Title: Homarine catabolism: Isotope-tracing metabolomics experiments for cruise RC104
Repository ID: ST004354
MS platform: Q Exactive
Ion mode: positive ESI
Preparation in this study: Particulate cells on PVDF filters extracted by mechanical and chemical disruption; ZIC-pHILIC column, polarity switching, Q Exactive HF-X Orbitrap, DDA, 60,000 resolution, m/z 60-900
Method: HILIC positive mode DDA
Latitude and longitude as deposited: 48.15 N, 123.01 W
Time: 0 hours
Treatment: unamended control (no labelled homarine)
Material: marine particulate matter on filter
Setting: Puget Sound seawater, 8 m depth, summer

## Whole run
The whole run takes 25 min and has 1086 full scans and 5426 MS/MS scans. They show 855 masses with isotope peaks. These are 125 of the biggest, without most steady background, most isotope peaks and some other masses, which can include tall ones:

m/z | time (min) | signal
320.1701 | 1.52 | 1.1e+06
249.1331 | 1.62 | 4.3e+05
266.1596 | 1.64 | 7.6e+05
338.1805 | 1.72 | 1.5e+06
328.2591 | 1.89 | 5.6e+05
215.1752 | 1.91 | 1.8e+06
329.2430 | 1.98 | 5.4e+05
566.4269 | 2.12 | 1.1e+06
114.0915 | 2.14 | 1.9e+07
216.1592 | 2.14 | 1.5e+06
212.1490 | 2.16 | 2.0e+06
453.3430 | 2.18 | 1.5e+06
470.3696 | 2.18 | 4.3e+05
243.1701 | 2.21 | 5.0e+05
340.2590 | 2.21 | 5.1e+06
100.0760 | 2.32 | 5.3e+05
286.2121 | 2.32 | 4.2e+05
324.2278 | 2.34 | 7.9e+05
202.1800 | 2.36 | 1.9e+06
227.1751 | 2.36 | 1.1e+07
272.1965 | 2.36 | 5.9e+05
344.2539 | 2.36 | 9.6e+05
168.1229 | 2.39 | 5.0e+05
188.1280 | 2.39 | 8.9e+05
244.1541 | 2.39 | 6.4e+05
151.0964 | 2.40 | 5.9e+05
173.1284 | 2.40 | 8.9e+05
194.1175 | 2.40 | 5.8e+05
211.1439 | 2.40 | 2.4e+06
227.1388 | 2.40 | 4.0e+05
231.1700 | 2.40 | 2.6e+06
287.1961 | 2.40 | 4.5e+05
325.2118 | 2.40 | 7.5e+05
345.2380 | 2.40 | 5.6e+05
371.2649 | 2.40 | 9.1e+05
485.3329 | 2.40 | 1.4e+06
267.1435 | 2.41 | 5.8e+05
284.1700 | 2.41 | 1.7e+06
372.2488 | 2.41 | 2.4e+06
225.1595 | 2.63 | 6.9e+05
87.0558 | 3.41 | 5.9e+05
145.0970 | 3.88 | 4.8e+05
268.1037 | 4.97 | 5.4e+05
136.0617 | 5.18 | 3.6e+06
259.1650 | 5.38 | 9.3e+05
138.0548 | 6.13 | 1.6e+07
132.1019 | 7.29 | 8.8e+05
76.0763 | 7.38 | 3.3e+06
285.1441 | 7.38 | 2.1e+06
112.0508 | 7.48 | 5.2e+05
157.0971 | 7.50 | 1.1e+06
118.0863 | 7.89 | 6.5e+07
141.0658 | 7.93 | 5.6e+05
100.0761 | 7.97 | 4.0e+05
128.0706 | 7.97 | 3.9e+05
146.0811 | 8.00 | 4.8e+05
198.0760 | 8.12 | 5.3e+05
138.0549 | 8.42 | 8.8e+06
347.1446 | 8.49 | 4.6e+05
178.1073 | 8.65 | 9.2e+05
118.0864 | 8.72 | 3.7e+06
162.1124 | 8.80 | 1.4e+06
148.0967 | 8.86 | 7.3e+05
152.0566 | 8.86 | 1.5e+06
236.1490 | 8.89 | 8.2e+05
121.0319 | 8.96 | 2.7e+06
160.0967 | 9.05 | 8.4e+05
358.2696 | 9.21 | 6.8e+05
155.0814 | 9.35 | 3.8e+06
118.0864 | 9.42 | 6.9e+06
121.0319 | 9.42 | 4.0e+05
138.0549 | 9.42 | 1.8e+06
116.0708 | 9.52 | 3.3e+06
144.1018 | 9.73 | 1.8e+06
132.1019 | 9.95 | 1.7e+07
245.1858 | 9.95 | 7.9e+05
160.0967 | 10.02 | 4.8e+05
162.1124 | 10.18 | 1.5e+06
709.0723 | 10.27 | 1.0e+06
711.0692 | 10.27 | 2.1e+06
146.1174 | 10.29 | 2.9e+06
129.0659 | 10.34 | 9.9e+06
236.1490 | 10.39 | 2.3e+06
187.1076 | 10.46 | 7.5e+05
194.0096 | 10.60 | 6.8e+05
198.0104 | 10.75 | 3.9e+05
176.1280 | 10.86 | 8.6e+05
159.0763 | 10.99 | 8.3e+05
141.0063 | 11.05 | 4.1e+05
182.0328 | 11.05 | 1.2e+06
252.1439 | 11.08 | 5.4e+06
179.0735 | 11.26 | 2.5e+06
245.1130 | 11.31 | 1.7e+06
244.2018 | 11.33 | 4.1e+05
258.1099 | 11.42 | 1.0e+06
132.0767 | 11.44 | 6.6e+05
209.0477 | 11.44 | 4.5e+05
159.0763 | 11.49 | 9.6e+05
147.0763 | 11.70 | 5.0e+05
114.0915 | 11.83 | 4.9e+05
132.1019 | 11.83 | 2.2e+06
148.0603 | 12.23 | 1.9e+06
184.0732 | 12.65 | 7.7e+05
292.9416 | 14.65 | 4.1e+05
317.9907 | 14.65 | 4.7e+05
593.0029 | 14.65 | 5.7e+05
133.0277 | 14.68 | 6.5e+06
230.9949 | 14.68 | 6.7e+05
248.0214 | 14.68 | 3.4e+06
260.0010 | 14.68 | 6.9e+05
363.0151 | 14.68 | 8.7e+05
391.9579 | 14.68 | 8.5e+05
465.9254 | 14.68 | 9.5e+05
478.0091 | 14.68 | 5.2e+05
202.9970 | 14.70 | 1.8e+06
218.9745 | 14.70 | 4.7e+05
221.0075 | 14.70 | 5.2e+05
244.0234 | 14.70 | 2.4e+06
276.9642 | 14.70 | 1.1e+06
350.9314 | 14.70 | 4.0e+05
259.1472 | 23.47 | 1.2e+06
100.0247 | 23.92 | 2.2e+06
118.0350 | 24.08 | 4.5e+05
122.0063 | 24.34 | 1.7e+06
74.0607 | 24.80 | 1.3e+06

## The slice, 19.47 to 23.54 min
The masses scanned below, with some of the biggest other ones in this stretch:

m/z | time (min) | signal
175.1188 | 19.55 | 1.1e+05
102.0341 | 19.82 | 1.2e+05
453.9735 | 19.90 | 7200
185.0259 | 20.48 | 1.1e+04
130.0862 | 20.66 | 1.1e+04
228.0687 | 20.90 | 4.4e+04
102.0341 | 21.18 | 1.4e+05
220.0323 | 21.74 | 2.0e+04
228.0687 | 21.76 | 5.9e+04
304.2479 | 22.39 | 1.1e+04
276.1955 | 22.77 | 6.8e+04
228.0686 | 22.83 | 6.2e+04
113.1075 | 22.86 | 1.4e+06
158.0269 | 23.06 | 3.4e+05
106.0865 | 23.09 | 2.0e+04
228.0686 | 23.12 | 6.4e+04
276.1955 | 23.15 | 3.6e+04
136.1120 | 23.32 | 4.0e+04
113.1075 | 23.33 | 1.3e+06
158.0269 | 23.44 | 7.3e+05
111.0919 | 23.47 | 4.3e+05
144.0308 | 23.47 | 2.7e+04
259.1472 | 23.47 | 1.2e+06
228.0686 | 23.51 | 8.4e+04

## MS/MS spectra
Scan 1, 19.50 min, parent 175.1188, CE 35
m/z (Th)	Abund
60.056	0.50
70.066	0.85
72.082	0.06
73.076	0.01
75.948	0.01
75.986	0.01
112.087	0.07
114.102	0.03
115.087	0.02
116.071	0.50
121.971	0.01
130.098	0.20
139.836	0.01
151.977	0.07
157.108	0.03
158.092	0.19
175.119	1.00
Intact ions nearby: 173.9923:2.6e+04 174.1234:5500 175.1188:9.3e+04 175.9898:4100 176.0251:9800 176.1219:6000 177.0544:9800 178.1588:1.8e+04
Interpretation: Peaks explained: 116.071 C5H10NO2+, 70.066 C4H8N+. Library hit: Arginine; C6H14N4O2; [M+H]+; OC(=O)C(N)CCCNC(=N)N.

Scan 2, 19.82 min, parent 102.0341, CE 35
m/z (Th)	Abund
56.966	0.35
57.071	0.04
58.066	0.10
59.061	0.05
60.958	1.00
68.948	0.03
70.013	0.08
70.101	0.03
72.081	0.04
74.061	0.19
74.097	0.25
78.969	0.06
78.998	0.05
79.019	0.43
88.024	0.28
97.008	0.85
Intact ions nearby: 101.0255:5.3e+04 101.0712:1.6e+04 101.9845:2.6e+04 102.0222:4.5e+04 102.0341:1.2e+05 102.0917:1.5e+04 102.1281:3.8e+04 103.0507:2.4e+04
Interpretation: No confident match or formula. The spectrum may be mixed.

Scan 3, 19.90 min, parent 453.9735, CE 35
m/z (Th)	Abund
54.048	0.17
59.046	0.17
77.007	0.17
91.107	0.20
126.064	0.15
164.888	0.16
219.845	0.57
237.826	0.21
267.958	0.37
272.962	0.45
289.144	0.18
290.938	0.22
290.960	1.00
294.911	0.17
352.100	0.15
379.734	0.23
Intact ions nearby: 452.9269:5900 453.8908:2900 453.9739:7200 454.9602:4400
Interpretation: Likely inorganic or metal-containing ion. Estimated probability 0.65.

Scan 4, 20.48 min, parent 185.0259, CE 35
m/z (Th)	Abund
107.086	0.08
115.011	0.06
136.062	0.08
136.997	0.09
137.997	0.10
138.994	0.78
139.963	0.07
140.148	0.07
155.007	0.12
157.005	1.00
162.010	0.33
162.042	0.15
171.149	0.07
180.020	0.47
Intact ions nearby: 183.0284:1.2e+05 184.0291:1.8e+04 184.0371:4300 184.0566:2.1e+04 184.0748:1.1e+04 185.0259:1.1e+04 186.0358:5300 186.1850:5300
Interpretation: Not annotated.

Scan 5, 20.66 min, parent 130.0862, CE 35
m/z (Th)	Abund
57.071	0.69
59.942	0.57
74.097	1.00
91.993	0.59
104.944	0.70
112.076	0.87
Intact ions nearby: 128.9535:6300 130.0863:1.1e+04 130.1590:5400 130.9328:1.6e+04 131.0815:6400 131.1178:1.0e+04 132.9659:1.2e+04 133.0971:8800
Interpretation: Composition C6H12NO2+; not identified further. Estimated probability 0.96.
Ranked candidates for C6H11NO2 [M+H]+:
- Isonipecotic acid, O=C(O)C1CCNCC1, p=0.14
- 1-methylpyrrolidine-3-carboxylic acid, CN1CCC(C(=O)O)C1, p=0.03
- something else, p=0.83

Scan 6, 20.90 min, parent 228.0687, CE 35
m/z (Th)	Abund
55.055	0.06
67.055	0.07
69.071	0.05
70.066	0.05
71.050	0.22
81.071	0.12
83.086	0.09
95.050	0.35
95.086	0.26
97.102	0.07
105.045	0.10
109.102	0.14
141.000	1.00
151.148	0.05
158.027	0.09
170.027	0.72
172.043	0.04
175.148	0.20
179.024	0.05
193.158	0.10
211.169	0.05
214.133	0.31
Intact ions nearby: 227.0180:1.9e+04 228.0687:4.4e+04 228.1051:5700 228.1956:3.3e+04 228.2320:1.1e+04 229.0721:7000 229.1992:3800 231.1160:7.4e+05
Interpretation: C10H14NO3S+; most likely C10H13NO3S as [M+H]+. No structure assigned. Estimated probability 0.92. Class: Benzene and substituted derivatives.
Ranked candidates for C10H13NO3S [M+H]+:
- N-(3-oxobutyl)benzenesulfonamide, CC(=O)CCNS(=O)(=O)c1ccccc1, p=0.16
- something else, p=0.84

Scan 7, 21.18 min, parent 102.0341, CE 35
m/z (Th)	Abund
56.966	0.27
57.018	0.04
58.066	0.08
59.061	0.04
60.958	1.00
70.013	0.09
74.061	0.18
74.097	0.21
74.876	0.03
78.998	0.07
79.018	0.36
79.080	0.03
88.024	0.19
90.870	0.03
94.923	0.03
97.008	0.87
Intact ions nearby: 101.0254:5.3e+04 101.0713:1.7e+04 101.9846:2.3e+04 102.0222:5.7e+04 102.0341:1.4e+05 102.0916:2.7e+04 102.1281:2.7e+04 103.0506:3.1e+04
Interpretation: No annotation. The spectrum may be mixed.

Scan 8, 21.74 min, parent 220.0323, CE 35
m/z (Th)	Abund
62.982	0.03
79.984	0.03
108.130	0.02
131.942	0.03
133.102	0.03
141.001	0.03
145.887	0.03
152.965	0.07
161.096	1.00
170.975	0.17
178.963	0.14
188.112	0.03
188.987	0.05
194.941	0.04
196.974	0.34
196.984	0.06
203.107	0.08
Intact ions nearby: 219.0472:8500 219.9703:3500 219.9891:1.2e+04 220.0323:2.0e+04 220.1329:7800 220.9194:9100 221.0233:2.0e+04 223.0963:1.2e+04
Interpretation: Likely inorganic or metal-containing ion. Estimated probability 0.80. The spectrum may be mixed.

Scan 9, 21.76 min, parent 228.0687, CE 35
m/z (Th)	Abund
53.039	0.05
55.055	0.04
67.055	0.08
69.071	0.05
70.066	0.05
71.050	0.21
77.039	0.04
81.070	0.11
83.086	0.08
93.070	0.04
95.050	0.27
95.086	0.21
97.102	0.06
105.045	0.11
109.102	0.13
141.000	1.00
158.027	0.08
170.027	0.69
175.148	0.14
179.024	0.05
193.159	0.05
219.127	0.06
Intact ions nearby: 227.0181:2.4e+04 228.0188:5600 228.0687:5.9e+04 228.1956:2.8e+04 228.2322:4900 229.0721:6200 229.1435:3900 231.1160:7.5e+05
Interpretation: Fragment formulas: 170.027 C7H8NO2S+, 141.000 C6H5O2S+, 95.050 C6H7O+, 71.050 C4H7O+. C10H14NO3S+; most likely C10H13NO3S as [M+H]+. No structure assigned. Estimated probability 0.92.
Ranked candidates for C10H13NO3S [M+H]+:
- N-(3-oxobutyl)benzenesulfonamide, CC(=O)CCNS(=O)(=O)c1ccccc1, p=0.16
- something else, p=0.84

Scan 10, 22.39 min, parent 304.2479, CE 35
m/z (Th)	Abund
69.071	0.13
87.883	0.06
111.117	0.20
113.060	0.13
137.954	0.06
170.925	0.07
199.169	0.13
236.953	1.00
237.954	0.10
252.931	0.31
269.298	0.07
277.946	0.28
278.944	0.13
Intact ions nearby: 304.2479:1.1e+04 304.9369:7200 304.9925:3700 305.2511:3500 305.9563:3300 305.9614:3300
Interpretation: Ion formula probably C16H34NO4+. This spectrum alone may not be enough to confirm it. Some main peaks are unassigned, so the spectrum may be mixed.

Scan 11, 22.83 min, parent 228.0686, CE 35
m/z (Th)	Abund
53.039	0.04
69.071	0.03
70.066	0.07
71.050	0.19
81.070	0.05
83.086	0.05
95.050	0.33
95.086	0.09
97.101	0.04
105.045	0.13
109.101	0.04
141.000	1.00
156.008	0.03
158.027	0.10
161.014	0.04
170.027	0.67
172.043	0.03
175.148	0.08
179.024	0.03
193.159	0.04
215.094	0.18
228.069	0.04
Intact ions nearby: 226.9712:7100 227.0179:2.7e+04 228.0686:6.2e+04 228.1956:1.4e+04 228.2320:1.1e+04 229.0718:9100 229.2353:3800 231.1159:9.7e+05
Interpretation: Assigned product ions: 170.027 C7H8NO2S+, 141.000 C6H5O2S+. C10H14NO3S+; most likely C10H13NO3S as [M+H]+. No structure assigned. Estimated probability 0.95.
Ranked candidates for C10H13NO3S [M+H]+:
- N-(3-oxobutyl)benzenesulfonamide, CC(=O)CCNS(=O)(=O)c1ccccc1, p=0.17
- something else, p=0.83

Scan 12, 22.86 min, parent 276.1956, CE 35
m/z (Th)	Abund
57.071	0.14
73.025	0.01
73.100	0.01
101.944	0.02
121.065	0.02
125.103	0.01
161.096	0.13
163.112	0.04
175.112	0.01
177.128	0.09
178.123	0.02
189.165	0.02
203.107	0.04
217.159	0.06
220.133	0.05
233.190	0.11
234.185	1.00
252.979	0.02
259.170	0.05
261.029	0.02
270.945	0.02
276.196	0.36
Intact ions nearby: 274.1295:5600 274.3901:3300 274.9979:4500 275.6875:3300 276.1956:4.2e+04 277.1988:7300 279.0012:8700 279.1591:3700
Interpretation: Composition C17H26NO2+; not identified further. Estimated probability 0.93.
Ranked candidates for C17H25NO2 [M+H]+:
- CC(C)(C)c1cc(C2CC(=O)N2)cc(C(C)(C)C)c1O (in silico), p=0.10
- 3-(3,5-ditert-butyl-2-hydroxyphenyl)prop-2-enamide, CC(C)(C)c1cc(C=CC(N)=O)c(O)c(C(C)(C)C)c1, p=0.03
- something else, p=0.87

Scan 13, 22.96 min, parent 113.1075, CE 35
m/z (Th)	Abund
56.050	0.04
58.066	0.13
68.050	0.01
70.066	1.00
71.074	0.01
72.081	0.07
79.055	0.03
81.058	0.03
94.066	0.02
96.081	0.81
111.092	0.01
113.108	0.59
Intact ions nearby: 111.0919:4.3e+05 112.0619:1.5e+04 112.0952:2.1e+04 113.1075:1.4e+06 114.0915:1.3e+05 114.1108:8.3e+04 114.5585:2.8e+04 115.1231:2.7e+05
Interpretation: Fragment formulas: 96.081 C6H10N+, 70.066 C4H8N+, 58.066 C3H8N+. Composition C6H13N2+; not identified further. Estimated probability 1.00.

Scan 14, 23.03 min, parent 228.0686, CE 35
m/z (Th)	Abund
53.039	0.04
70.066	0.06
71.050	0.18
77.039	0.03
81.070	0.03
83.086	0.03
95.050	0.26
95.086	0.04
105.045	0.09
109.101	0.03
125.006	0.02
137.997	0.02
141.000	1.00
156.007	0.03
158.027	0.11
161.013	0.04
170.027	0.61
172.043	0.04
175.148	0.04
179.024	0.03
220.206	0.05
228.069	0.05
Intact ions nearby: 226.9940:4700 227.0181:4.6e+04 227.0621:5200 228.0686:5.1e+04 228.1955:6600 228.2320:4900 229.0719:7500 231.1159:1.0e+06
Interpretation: C10H14NO3S+; most likely C10H13NO3S as [M+H]+. No structure assigned. Estimated probability 0.97. Class: Benzene and substituted derivatives.
Ranked candidates for C10H13NO3S [M+H]+:
- N-(3-oxobutyl)benzenesulfonamide, CC(=O)CCNS(=O)(=O)c1ccccc1, p=0.17
- something else, p=0.83

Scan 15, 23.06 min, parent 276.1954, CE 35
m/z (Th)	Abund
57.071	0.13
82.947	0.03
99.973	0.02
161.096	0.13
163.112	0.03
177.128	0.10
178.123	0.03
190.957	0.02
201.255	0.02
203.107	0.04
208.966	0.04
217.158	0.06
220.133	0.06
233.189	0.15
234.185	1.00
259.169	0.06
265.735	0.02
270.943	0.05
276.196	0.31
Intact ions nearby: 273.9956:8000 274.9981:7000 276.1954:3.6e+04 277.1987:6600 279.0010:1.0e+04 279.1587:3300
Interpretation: Composition C17H26NO2+; not identified further. Estimated probability 0.93.
Ranked candidates for C17H25NO2 [M+H]+:
- CC(C)(C)c1cc(C2CC(=O)N2)cc(C(C)(C)C)c1O (in silico), p=0.10
- 3-(3,5-ditert-butyl-2-hydroxyphenyl)prop-2-enamide, CC(C)(C)c1cc(C=CC(N)=O)c(O)c(C(C)(C)C)c1, p=0.03
- something else, p=0.87

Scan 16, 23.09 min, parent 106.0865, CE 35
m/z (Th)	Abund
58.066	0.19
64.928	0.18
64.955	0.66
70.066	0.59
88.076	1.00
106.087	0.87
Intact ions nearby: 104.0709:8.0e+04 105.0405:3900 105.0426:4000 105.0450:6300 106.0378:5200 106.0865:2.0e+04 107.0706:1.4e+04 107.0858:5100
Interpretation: Peaks explained: 88.076 C4H10NO+, 70.066 C4H8N+, 58.066 C3H8N+. Diethanolamine, OCCNCCO; C4H11NO2, [M+H]+. No standard was run. Estimated probability 0.95.
Ranked candidates for C4H11NO2 [M+H]+:
- Diethanolamine, OCCNCCO, p=0.95
- something else, p=0.05

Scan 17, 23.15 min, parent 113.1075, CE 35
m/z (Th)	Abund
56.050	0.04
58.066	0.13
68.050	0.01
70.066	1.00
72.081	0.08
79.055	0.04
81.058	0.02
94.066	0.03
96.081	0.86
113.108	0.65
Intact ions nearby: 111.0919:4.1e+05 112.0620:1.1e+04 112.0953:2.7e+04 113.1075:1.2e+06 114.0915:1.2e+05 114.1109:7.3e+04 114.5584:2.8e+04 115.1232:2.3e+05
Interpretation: Fragment formulas: 96.081 C6H10N+, 72.081 C4H10N+, 70.066 C4H8N+, 58.066 C3H8N+. C6H13N2+; most likely C6H12N2 as [M+H]+. No structure assigned. Estimated probability 0.96.

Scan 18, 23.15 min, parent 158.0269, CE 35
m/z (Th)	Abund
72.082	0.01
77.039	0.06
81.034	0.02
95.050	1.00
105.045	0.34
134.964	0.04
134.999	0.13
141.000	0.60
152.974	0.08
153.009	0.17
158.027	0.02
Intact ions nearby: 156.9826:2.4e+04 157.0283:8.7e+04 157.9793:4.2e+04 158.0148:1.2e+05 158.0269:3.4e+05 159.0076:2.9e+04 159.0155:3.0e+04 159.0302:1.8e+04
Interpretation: Fragment formulas: 141.000 C6H5O2S+, 95.050 C6H7O+. Composition C6H8NO2S+; not identified further. Estimated probability 1.00.

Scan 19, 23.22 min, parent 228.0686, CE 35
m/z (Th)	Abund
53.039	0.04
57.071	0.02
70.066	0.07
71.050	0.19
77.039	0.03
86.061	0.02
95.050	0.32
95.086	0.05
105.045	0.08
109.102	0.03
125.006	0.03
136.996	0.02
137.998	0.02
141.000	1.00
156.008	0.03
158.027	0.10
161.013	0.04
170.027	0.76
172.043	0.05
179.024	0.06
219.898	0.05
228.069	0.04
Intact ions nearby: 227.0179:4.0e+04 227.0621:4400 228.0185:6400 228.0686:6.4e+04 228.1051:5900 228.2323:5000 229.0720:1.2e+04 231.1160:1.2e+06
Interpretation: Peaks explained: 170.027 C7H8NO2S+, 141.000 C6H5O2S+, 95.050 C6H7O+, 71.050 C4H7O+. C10H14NO3S+; most likely C10H13NO3S as [M+H]+. No structure assigned. Estimated probability 0.97.
Ranked candidates for C10H13NO3S [M+H]+:
- N-(3-oxobutyl)benzenesulfonamide, CC(=O)CCNS(=O)(=O)c1ccccc1, p=0.17
- something else, p=0.83

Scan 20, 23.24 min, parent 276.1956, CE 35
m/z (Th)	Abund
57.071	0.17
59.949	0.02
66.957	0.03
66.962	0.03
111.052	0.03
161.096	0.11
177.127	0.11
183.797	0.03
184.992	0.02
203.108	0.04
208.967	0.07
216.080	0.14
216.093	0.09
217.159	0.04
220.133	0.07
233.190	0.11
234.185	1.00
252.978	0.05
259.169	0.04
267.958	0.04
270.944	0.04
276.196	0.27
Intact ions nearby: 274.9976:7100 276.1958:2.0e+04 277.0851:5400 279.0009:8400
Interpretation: Peaks explained: 234.185 C15H24NO+, 57.071 C4H9+. Composition C17H26NO2+; not identified further. Estimated probability 0.93.
Ranked candidates for C17H25NO2 [M+H]+:
- CC(C)(C)c1cc(C2CC(=O)N2)cc(C(C)(C)C)c1O (in silico), p=0.10
- 3-(3,5-ditert-butyl-2-hydroxyphenyl)prop-2-enamide, CC(C)(C)c1cc(C=CC(N)=O)c(O)c(C(C)(C)C)c1, p=0.03
- something else, p=0.87

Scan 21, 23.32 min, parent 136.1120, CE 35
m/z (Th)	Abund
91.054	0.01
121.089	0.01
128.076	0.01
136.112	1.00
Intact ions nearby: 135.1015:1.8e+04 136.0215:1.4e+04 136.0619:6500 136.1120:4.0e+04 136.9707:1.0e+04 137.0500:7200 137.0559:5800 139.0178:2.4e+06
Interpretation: Composition C9H14N+; not identified further. Estimated probability 1.00.

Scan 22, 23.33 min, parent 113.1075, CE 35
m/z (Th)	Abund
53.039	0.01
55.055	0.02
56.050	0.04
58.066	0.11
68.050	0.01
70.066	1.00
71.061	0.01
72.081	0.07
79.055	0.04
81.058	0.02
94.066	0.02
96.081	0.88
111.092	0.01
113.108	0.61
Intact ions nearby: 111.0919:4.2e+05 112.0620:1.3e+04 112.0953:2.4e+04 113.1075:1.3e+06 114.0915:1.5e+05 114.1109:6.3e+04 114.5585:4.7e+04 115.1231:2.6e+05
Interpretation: Composition C6H13N2+; not identified further. Estimated probability 1.00.

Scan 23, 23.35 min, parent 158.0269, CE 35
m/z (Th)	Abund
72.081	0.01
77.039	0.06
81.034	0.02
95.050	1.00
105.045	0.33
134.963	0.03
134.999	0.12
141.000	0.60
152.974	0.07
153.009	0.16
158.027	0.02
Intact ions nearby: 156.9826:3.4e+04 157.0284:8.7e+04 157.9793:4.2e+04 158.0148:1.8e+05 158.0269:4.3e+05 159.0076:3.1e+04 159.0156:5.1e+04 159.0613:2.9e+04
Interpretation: Composition C6H8NO2S+; not identified further. Estimated probability 1.00.

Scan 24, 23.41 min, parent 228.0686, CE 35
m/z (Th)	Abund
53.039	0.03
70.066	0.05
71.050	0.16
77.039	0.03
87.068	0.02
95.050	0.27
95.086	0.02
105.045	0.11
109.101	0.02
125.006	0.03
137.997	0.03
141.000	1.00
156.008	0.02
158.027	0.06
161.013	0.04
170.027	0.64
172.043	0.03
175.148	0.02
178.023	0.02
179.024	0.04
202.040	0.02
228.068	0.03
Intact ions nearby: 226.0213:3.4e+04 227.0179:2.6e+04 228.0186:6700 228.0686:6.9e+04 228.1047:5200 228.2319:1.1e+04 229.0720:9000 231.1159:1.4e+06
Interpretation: C10H14NO3S+; most likely C10H13NO3S as [M+H]+. No structure assigned. Estimated probability 0.97. Class: Benzene and substituted derivatives.
Ranked candidates for C10H13NO3S [M+H]+:
- N-(3-oxobutyl)benzenesulfonamide, CC(=O)CCNS(=O)(=O)c1ccccc1, p=0.17
- something else, p=0.83

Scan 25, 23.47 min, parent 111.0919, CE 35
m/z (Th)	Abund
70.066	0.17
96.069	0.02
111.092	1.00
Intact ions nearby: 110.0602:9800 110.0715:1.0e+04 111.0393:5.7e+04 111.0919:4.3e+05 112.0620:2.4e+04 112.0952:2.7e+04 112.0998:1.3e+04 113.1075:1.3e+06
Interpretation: Composition C6H11N2+; not identified further. Estimated probability 0.99.

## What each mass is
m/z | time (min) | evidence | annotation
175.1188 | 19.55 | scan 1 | putatively Arginine, C6H14N4O2 [M+H]+
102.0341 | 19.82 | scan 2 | unknown
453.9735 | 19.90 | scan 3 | probably an inorganic or metal-containing ion
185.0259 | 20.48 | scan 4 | unknown
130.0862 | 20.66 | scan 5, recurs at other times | C6H12NO2+ (perhaps background, or a peak's tail)
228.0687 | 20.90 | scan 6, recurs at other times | probably C10H13NO3S [M+H]+ (perhaps background, or a peak's tail)
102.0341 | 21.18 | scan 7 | unknown
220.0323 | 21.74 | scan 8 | probably an inorganic or metal-containing ion
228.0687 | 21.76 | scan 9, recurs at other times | probably C10H13NO3S [M+H]+ (perhaps background, or a peak's tail)
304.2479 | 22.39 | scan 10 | tentatively C16H34NO4+ (the spectrum may be mixed)
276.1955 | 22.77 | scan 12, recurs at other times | C17H26NO2+ (perhaps background, or a peak's tail)
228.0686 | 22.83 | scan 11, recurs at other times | probably C10H13NO3S [M+H]+ (perhaps background, or a peak's tail)
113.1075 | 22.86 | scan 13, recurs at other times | C6H13N2+ (perhaps background, or a peak's tail)
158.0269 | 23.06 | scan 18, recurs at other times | C6H8NO2S+ (perhaps background, or a peak's tail)
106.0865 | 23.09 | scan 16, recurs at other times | Diethanolamine, C4H11NO2 [M+H]+, usually a lab contaminant (perhaps background, or a peak's tail)
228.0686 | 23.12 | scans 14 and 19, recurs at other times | probably C10H13NO3S [M+H]+ (perhaps background, or a peak's tail)
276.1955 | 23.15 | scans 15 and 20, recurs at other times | C17H26NO2+ (perhaps background, or a peak's tail)
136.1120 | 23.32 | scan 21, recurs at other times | C9H14N+ (perhaps background, or a peak's tail)
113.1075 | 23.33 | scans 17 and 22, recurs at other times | probably C6H12N2 [M+H]+ (perhaps background, or a peak's tail)
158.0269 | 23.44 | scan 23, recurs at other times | C6H8NO2S+ (perhaps background, or a peak's tail)
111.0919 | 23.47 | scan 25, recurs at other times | C6H11N2+ (perhaps background, or a peak's tail)
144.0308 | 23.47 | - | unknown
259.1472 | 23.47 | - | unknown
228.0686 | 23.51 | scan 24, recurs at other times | probably C10H13NO3S [M+H]+ (perhaps background, or a peak's tail)